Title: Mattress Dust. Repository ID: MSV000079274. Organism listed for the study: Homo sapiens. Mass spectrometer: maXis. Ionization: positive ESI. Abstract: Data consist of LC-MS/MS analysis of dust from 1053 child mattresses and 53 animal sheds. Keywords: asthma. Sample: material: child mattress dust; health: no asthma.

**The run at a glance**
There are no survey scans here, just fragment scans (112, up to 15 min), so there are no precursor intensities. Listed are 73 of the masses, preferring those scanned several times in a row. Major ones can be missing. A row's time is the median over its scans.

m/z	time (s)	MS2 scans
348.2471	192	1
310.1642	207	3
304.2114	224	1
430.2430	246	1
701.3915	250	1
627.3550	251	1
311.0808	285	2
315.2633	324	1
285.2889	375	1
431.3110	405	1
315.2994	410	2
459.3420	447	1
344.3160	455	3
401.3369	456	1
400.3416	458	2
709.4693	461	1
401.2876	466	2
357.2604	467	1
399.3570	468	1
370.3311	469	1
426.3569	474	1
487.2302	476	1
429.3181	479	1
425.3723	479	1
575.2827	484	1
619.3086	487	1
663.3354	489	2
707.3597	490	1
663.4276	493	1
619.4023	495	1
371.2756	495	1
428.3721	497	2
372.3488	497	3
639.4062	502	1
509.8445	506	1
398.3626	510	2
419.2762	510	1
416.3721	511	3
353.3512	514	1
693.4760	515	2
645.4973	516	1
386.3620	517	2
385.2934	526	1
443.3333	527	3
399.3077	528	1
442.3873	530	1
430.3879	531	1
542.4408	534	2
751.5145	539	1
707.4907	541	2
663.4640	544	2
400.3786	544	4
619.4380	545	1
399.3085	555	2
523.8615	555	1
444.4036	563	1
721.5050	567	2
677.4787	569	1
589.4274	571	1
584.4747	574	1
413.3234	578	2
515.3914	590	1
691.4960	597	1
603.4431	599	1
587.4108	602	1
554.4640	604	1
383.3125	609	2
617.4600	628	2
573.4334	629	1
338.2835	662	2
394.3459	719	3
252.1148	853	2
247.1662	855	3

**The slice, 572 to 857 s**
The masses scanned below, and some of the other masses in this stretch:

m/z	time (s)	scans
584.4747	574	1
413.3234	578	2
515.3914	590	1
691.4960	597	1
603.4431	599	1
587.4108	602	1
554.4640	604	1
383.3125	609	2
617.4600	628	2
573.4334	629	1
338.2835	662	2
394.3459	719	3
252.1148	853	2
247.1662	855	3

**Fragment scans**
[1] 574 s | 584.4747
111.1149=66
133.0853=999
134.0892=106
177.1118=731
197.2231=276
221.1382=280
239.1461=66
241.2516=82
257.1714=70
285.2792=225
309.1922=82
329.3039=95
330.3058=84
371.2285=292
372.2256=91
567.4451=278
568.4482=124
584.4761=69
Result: Fragments: 371.2285 C16H35O9+, 177.1118 C8H17O4+, 133.0853 C6H13O3+. [M+NH4]+ of C30H62O9; a weak lead is CCCCCCCCCCCCCCOCCOCCOCCOCCOCCOCCOCCOCCO or something close to it. (p = 0.52)

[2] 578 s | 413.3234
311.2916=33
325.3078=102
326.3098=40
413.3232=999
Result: C22H46NaO5+; most likely C22H46O5 as [M+Na]+. No structure assigned. (p = 0.84) Likely class: Organooxygen compounds. This ion alone may not settle the call.

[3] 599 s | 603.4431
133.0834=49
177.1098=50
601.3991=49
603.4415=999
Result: Tentative composition C31H64NaO9+. A better scan would help confirm this.

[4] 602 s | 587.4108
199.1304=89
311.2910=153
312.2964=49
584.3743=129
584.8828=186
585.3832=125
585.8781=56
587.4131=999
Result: Ion formula C30H60NaO9+; adduct and structure open. This ion alone may not settle the call.

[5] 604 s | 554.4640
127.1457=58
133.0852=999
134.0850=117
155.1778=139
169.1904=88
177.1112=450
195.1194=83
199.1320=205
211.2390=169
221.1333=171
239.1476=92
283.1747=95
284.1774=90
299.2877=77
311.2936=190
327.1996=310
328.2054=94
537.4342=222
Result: Peaks explained: 537.4342 C29H61O8+, 327.1996 C14H31O8+, 283.1747 C12H27O7+, 239.1476 C10H23O6+, 199.1320 C11H19O3+, 155.1778 C11H23+. [M+NH4]+ of C29H60O8; a weak lead is CCCCCCCCCCCCCCCOCCOCCOCCOCCOCCOCCOCCO or something close to it. (p = 0.53) Likely class: Organooxygen compounds.

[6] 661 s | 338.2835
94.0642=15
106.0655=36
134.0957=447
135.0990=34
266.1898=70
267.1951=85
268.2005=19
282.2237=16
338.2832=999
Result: Fragments: 266.1898 C19H24N+, 134.0957 C9H12N+. Likely CC(C)(C)CC(C)(C)c1ccc(Nc2ccc(C(C)(C)C)cc2)cc1 (C24H35N, [M+H]+). (p = 0.75). Likely class: Benzene and substituted derivatives.
Candidates for C24H35N [M+H]+, with the chance of each: 0.75 CC(C)(C)CC(C)(C)c1ccc(Nc2ccc(C(C)(C)C)cc2)cc1; 0.25 not listed

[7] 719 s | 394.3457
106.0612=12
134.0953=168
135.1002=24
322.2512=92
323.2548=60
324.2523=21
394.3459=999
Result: Assigned ions: 322.2512 C23H32N+, 134.0953 C9H12N+. Likely DODPA, CC(C)(C)CC(C)(C)c1ccc(Nc2ccc(C(C)(C)CC(C)(C)C)cc2)cc1 (C28H43N, [M+H]+). (p = 0.70). Likely class: Benzene and substituted derivatives.
Candidates for C28H43N [M+H]+, with the chance of each: 0.70 DODPA, CC(C)(C)CC(C)(C)c1ccc(Nc2ccc(C(C)(C)CC(C)(C)C)cc2)cc1; 0.12 CCCCCC(C)(C)c1ccc(Nc2ccc(C(C)(C)CCCCC)cc2)cc1; 0.04 CCC(C)(C)C(C)(C)c1ccc(Nc2ccc(C(C)(C)C(C)(C)CC)cc2)cc1; 0.14 not listed

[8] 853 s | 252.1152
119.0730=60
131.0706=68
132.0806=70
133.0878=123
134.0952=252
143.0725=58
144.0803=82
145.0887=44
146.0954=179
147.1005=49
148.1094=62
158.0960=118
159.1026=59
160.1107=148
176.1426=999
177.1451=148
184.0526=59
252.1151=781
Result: Formula candidates: C14H19ClNO+ 0.29; C12H18N3OS+ 0.14.

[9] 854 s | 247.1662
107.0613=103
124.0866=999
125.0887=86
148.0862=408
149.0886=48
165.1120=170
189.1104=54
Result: Tentative composition C12H19N6+. (p = 0.74)

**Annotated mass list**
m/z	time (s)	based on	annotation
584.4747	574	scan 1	tentatively CCCCCCCCCCCCCCOCCOCCOCCOCCOCCOCCOCCOCCO or an isomer, C30H62O9 [M+NH4]+, usually a lab contaminant
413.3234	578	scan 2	probably C22H46O5 [M+Na]+
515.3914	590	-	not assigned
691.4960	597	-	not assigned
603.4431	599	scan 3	tentatively C31H64NaO9+
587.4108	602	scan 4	probably C30H60NaO9+
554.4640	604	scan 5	tentatively CCCCCCCCCCCCCCCOCCOCCOCCOCCOCCOCCOCCO or an isomer, C29H60O8 [M+NH4]+, usually a lab contaminant
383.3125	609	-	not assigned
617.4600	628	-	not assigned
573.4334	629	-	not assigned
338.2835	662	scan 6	likely CC(C)(C)CC(C)(C)c1ccc(Nc2ccc(C(C)(C)C)cc2)cc1, C24H35N [M+H]+, usually a lab contaminant
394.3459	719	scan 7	likely DODPA, C28H43N [M+H]+, usually a lab contaminant
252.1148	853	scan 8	not assigned
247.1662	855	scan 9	tentatively C12H19N6+